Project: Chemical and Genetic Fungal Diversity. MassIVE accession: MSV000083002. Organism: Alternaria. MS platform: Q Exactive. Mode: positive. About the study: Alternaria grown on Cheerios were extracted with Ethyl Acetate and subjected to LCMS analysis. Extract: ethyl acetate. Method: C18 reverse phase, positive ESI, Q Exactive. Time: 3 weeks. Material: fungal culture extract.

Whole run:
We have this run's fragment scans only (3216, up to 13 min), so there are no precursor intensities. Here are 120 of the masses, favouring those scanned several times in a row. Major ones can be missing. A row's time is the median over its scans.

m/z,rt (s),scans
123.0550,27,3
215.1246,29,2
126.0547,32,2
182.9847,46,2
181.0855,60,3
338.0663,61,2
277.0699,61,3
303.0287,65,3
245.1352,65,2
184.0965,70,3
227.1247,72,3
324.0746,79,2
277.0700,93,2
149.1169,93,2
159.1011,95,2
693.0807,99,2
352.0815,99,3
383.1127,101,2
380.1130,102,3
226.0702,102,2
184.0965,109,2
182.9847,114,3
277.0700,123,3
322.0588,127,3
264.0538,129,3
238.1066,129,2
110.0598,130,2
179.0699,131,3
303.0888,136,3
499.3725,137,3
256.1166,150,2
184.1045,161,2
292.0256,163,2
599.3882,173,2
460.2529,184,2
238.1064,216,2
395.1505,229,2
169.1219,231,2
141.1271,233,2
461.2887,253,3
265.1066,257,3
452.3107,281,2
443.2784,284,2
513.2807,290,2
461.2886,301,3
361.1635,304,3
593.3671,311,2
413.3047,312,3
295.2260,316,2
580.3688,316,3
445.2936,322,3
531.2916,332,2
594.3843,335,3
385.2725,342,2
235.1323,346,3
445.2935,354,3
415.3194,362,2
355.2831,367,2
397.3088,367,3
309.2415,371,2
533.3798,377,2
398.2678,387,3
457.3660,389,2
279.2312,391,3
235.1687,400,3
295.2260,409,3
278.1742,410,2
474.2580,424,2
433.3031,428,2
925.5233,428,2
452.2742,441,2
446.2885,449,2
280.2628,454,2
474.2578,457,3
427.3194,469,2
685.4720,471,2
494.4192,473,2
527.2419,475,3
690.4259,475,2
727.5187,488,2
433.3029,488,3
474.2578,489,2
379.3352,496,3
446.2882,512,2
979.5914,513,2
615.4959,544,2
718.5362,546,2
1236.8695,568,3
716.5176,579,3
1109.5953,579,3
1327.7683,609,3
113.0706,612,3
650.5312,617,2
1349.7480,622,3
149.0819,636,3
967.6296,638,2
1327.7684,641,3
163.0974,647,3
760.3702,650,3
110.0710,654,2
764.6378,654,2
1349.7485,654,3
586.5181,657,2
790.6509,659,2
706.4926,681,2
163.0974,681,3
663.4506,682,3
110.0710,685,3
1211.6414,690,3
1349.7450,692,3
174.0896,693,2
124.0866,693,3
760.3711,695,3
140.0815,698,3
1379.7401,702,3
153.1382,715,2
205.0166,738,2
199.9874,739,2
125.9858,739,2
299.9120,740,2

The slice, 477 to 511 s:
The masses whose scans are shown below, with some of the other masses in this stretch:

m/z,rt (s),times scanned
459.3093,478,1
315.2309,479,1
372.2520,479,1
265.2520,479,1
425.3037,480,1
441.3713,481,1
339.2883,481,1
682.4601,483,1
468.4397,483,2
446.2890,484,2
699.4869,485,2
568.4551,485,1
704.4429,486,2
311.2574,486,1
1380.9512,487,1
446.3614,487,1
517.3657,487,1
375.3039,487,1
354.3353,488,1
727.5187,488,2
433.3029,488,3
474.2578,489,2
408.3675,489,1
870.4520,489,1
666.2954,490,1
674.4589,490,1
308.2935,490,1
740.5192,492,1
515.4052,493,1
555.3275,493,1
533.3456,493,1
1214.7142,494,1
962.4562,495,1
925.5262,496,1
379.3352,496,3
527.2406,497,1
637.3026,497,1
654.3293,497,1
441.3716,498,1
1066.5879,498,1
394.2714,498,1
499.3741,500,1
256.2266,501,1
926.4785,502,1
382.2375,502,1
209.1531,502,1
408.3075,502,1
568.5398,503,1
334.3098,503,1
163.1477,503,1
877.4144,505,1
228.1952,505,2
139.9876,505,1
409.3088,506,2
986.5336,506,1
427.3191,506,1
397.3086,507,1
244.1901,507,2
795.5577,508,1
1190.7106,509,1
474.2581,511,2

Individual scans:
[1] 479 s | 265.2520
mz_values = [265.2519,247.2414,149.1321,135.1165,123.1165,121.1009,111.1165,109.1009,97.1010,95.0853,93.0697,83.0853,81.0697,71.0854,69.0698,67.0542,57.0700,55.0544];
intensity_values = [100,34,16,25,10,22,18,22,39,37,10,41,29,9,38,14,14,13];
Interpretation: Assigned ions: 97.1010 C7H13+, 95.0853 C7H11+, 83.0853 C6H11+, 69.0698 C5H9+. The ion is C18H33O+. Likely class: Fatty Acyls. May be an in-source fragment.

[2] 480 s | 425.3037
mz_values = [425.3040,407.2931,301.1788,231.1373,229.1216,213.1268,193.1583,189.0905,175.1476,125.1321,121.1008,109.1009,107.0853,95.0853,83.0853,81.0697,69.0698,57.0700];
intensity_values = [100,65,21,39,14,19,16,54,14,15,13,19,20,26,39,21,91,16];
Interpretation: The ion is C28H41O3+.

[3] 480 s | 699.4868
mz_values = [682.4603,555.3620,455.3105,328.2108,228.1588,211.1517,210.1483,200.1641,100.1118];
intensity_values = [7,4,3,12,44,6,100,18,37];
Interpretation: [M+NH4]+, C36H63N3O9, CCC(C)C1C(=O)OC(C(C)C)C(=O)N(C)C(C(C)CC)C(=O)OC(C(C)C)C(=O)N(C)C(C(C)CC)C(=O)OC(C(C)C)C(=O)N1C, Enniatin A [level 2] A positional isomer or stereoisomer could give the same spectrum. Class: Organic acids and derivatives > Peptidomimetics.

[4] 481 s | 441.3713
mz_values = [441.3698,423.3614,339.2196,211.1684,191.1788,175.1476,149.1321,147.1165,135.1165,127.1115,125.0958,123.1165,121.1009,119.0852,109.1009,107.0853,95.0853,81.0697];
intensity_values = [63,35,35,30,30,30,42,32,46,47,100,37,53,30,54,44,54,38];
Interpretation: The ion is C30H49O2+.

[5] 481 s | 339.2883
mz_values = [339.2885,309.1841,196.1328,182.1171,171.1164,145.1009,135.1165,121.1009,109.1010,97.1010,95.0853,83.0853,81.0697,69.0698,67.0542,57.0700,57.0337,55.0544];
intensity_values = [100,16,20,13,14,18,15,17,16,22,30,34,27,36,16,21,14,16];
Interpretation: The ion is C21H39O3+. Likely class: Glycerolipids.

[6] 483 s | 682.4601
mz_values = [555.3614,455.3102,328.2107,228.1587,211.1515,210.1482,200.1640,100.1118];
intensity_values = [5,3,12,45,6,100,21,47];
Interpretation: Elutes with scan 3, and together they fit one molecule, C36H63N3O9, as [M+NH4]+ there and [M+H]+ here. Assigned ions: 228.1587 C12H22NO3+, 210.1482 C12H20NO2+, 100.1118 C6H14N+. [M+H]+, C36H63N3O9, CCC(C)C1C(=O)OC(C(C)C)C(=O)N(C)C(C(C)CC)C(=O)OC(C(C)C)C(=O)N(C)C(C(C)CC)C(=O)OC(C(C)C)C(=O)N1C, Enniatin A [level 2] Regioisomers cannot be ruled out by MS2. Compound class: Organic acids and derivatives / Peptidomimetics.

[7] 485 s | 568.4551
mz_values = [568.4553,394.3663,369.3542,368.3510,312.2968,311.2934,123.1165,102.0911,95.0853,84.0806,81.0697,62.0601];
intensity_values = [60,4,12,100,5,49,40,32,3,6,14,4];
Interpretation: Peaks explained: 368.3510 C23H46NO2+, 311.2934 C20H39O2+, 123.1165 C9H15+, 102.0911 C5H12NO+, 84.0806 C5H10N+, 81.0697 C6H9+. The ion is C33H62NO6+.

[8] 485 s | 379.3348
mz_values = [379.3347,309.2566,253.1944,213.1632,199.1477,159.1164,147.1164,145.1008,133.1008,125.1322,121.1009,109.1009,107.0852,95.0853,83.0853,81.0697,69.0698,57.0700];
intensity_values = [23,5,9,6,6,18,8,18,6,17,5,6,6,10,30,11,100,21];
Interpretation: The ion is C28H43+. Likely class: Steroids and steroid derivatives.
Candidates, with the chance of each:
Ergosterol, CC(C)C(C)C=CC(C)C1CCC2C3=CC=C4CC(O)CCC4(C)C3CCC21C as [M+H-H2O]+: 0.26
CC(C)C(C)C=CC(C)C1CCC2C3C(O)C=C4CC(O)CCC4(C)C3CCC12C as [M+H-2H2O]+: 0.08
CC1=C(C=CC2=CCCC3(C)C2CCC3C(C)C=CC(C)C(C)C)CC(O)CC1 as [M+H-H2O]+: 0.04
ergosta-7,22-diene-3beta,6beta-diol, CC(C)C(C)C=CC(C)C1CCC2C3=CC(O)C4CC(O)CCC4(C)C3CCC21C as [M+H-2H2O]+: 0.03
none of these: 0.59

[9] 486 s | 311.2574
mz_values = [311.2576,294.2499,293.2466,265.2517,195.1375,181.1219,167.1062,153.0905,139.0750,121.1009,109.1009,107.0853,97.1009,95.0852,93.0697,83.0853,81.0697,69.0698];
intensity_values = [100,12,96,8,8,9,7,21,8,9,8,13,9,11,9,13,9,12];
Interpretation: Assigned ions: 293.2466 C19H33O2+, 153.0905 C9H13O2+, 107.0853 C8H11+, 83.0853 C6H11+. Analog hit: FA 18:1 | [M+H-H2O]+ | delta +46.0055 | +CH2O2. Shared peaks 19, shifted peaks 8. Ion formula C19H35O3+. The formula is firmer than the structure.

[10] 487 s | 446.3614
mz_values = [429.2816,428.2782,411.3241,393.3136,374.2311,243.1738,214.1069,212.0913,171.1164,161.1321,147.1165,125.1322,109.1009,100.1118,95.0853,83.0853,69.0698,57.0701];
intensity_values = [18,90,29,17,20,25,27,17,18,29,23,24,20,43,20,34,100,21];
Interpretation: The ion is C28H48NO3+.

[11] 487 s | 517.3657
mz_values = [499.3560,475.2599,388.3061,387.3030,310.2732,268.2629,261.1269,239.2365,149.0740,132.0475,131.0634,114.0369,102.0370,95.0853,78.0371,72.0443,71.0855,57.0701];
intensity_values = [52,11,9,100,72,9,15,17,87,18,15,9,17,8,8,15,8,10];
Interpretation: Assigned ions: 499.3560 C27H51N2O4S+, 387.3030 C21H43N2O2S+, 310.2732 C19H36NO2+, 149.0740 C5H13N2OS+. Ion C27H53N2O5S+, likely [M+H]+ of C27H52N2O5S; structure open.
Candidates for C27H52N2O5S [M+H]+, with the chance of each:
CCCCCCCCCCCCCCCC(=O)SCCNC(=O)CCNC(=O)C(O)C(C)(C)CO (in silico): 0.14
CC(C)CCCCCCCCCCCCC(=O)SCCNC(=O)CCNC(=O)C(O)C(C)(C)CO (in silico): 0.03
none of these: 0.83

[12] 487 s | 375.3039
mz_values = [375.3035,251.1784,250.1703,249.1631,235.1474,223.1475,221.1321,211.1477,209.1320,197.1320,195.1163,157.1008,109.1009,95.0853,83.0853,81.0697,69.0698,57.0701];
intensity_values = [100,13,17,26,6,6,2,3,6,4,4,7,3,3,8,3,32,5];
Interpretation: The ion is C28H39+.

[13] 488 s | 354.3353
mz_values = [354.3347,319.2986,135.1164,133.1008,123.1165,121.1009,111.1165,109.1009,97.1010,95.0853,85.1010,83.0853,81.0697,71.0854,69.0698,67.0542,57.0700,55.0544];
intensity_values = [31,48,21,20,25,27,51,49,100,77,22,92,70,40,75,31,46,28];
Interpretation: Assigned product ions: 97.1010 C7H13+, 95.0853 C7H11+, 83.0853 C6H11+. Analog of FA 22:1 amide; mass difference +15.9949, +O. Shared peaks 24, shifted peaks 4. Likely C22H43NO2, observed as [M+H]+. Reads as an extra oxygen (hydroxylated or oxidized form). The scaffold is a hypothesis.

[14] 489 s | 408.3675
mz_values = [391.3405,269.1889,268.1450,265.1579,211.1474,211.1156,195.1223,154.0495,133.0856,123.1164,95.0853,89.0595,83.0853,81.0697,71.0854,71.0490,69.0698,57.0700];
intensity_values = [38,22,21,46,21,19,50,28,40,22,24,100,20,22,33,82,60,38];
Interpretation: Precursor loses NH3 to 391.3405. [M+NH4]+ of C22H46O5; a weak lead is 2-[2-[2-(2-tetradecoxyethoxy)ethoxy]ethoxy]ethanol, CCCCCCCCCCCCCCOCCOCCOCCOCCO or something close to it. A better scan would help confirm this.

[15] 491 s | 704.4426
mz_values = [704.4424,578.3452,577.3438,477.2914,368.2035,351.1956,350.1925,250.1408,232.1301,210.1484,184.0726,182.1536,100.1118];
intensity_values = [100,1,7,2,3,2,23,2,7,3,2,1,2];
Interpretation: Appears at about the same time as scan 3, and the two masses fit one molecule, C36H63N3O9, as [M+NH4]+ there and [M+Na]+ here. Enniatin A, C36H63N3O9, [M+Na]+, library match (level 2). SMILES CC(C)C1OC(=O)C(C(C)CC)N(C)C(=O)C(C(C)C)OC(=O)C(C(C)CC)N(C)C(=O)C(C(C)C)OC(=O)C(C(C)CC)N(C)C1=O A positional isomer or stereoisomer could give the same spectrum.

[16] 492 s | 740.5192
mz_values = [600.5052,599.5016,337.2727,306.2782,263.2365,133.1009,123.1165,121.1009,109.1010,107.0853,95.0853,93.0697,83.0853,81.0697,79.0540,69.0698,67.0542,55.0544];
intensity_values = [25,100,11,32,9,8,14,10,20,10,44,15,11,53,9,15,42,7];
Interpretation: [M+H]+ of PE 36:4, C41H74NO8P (rule-based lipid annotation). Sum composition; the individual chains are not resolved.

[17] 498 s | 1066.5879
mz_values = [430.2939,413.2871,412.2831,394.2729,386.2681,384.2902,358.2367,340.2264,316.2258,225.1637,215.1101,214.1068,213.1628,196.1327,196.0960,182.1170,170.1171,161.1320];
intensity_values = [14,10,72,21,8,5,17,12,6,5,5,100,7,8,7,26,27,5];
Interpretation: Fragments with one fitting formula: 170.1171 C9H16NO2+, 161.1320 C12H17+. No confident formula. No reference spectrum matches.

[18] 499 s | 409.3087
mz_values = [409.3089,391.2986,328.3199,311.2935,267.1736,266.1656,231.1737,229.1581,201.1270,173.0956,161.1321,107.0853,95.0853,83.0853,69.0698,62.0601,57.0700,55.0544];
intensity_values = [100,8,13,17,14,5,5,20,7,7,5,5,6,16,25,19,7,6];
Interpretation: Assigned product ions: 267.1736 C19H23O+, 229.1581 C16H21O+, 83.0853 C6H11+, 69.0698 C5H9+. The ion is C28H41O2+.

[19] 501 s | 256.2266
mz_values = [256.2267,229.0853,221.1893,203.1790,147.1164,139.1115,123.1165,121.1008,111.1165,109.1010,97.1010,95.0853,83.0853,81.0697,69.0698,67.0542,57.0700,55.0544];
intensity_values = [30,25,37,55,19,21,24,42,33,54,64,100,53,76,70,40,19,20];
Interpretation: The ion is C15H30NO2+.

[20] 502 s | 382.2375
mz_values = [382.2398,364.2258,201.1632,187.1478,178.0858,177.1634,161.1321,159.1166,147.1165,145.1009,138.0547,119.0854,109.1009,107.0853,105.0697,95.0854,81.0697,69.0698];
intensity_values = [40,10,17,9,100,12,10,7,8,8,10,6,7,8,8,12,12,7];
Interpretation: The ion is C24H32NO3+.
Candidates, with the chance of each:
CC=CC=CC1C=CC2CC(C)CCC2C1(C)C(=O)c1c(O)[nH]c(C(C)O)c1O as [M+H-H2O]+: 0.06
CC=CC=CC1C=CC2CC(C)CCC2C1(C)C(=O)C1=C(O)C(=CC)NC1=O as [M+H]+ (in silico): 0.04
none of these: 0.90

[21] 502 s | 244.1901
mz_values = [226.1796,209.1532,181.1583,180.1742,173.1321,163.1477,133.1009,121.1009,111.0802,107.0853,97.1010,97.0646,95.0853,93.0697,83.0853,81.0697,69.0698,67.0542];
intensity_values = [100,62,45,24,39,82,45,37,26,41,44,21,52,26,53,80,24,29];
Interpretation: Assigned ions: 226.1796 C13H24NO2+, 209.1532 C13H21O2+, 163.1477 C12H19+, 95.0853 C7H11+, 83.0853 C6H11+, 81.0697 C6H9+. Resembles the [M+H]+ spectrum of Brassylic acid (O=C(O)CCCCCCCCCCCC(=O)O, m/z 245.1747); the precursor differs by +HN -O. 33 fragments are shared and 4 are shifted. That gives C13H25NO3 ([M+H]+). Reads as O replaced by NH (such as acid to amide). Treat the relationship as a lead only.

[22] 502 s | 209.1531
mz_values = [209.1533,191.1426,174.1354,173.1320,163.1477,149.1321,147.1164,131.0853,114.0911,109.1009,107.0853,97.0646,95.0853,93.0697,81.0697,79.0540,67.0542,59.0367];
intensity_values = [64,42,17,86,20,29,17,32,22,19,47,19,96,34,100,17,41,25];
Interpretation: The ion is C13H21O2+.

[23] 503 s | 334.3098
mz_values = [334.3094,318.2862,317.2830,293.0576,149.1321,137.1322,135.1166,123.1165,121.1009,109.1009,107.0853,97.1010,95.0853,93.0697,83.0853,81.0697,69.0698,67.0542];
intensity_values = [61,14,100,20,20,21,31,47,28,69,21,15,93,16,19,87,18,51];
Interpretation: Assigned product ions: 317.2830 C22H37O+, 95.0853 C7H11+, 81.0697 C6H9+. The ion is C22H40NO+. Likely class: Fatty Acyls.

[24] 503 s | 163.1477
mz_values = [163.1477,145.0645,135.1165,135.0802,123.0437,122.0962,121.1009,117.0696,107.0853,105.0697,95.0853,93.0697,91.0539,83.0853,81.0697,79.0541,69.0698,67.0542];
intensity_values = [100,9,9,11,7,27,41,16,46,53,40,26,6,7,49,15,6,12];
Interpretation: The ion is C12H19+.

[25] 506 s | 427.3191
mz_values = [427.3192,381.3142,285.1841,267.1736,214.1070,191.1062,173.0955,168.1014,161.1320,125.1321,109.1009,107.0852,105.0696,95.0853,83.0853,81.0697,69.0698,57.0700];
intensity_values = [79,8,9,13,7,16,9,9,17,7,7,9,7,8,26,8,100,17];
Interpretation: Assigned product ions: 83.0853 C6H11+, 69.0698 C5H9+. Ion C28H43O3+, likely [M+H]+ of C28H42O3; structure open.
Candidates for C28H42O3 [M+H]+, with the chance of each:
5,8-Epidioxyergosta-6,9(11),22-trien-3-ol, CC(C)C(C)C=CC(C)C1CCC2C34C=CC5(CC(O)CCC5(C)C3=CCC12C)OO4: 0.07
CC(C)C(C)C=CC(C)C1CCC2C3C(=O)C4OC45CC(O)CCC5(C)C3=CCC12C: 0.06
none of these: 0.87

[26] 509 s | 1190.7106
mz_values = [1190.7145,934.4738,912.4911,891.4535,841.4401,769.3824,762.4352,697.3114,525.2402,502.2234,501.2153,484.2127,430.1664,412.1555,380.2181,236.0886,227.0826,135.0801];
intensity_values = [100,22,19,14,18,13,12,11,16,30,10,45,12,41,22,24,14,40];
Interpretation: Fragments with one fitting formula: 135.0801 C9H11O+. No confident formula. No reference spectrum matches.

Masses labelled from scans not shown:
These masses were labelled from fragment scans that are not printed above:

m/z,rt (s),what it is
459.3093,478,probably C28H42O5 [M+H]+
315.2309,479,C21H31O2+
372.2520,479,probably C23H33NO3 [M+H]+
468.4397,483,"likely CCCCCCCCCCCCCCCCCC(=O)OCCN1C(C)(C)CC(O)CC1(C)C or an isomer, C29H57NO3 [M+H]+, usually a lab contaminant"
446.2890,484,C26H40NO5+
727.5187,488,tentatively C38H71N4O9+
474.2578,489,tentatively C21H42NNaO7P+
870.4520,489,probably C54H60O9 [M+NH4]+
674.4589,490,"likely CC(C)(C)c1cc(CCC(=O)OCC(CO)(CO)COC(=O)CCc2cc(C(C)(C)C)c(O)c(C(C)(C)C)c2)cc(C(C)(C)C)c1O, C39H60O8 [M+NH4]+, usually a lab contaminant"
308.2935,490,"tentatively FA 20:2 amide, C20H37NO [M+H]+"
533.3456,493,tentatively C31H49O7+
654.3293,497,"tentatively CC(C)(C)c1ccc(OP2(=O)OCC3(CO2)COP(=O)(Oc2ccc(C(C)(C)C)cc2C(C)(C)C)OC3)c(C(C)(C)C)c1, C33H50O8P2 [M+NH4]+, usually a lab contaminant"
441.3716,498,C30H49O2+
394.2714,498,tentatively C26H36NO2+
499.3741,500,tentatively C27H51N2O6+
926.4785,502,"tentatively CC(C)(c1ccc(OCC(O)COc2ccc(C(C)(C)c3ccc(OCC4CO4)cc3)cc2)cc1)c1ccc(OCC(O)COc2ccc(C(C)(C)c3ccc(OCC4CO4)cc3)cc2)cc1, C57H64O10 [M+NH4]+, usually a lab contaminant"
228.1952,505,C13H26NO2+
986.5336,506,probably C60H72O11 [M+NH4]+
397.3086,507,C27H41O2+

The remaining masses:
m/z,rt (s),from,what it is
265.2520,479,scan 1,C18H33O+
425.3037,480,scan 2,C28H41O3+
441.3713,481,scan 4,C30H49O2+
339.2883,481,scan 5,C21H39O3+
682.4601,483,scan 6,"putatively Enniatin A or an isomer, C36H63N3O9 [M+H]+"
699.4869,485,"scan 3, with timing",probably [M+NH4]+ of the molecule that gives 682.4601 (putatively Enniatin A or an isomer)
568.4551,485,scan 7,C33H62NO6+
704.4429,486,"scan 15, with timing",probably [M+Na]+ of the molecule that gives 682.4601 (putatively Enniatin A or an isomer)
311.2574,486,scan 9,C19H35O3+
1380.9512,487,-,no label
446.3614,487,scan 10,C28H48NO3+
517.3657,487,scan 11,probably C27H52N2O5S [M+H]+
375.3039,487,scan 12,C28H39+
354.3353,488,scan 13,probably C22H43NO2 [M+H]+
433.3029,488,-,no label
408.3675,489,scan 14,"tentatively 2-[2-[2-(2-tetradecoxyethoxy)ethoxy]ethoxy]ethanol or an isomer, C22H46O5 [M+NH4]+, usually a lab contaminant"
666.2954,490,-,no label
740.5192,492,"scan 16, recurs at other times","PE 36:4, C41H74NO8P [M+H]+ (perhaps background, or a peak's tail)"
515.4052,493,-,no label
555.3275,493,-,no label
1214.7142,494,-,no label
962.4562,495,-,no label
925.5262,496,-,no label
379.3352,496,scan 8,C28H43+
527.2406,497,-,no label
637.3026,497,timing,"probably [M+H]+ of the molecule that gives 654.3293 (C33H50O8P2), usually a lab contaminant"
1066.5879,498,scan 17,no label
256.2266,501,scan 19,C15H30NO2+
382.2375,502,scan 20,C24H32NO3+
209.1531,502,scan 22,C13H21O2+
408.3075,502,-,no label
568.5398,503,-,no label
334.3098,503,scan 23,C22H40NO+
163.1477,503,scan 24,C12H19+
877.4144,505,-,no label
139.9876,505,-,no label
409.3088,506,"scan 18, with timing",probably [M+H-H2O]+ of the molecule that gives 427.3191 (C28H42O3)
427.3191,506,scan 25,probably C28H42O3 [M+H]+
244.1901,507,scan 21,probably C13H25NO3 [M+H]+
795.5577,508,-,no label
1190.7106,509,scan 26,no label
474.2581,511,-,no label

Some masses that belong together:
- At 483 s, 3 masses probably come from one molecule, putatively Enniatin A or an isomer (C36H63N3O9): 682.4601 [M+H]+, 704.4429 [M+Na]+ and 699.4869 [M+NH4]+.
- At 497 s, 2 masses probably come from one molecule, tentatively CC(C)(C)c1ccc(OP2(=O)OCC3(CO2)COP(=O)(Oc2ccc(C(C)(C)C)cc2C(C)(C)C)OC3)c(C(C)(C)C)c1 (C33H50O8P2), usually a lab contaminant: 654.3293 [M+NH4]+ and 637.3026 [M+H]+.
- At 506 s, 2 masses probably come from one molecule, C28H42O3: 427.3191 [M+H]+ and 409.3088 [M+H-H2O]+.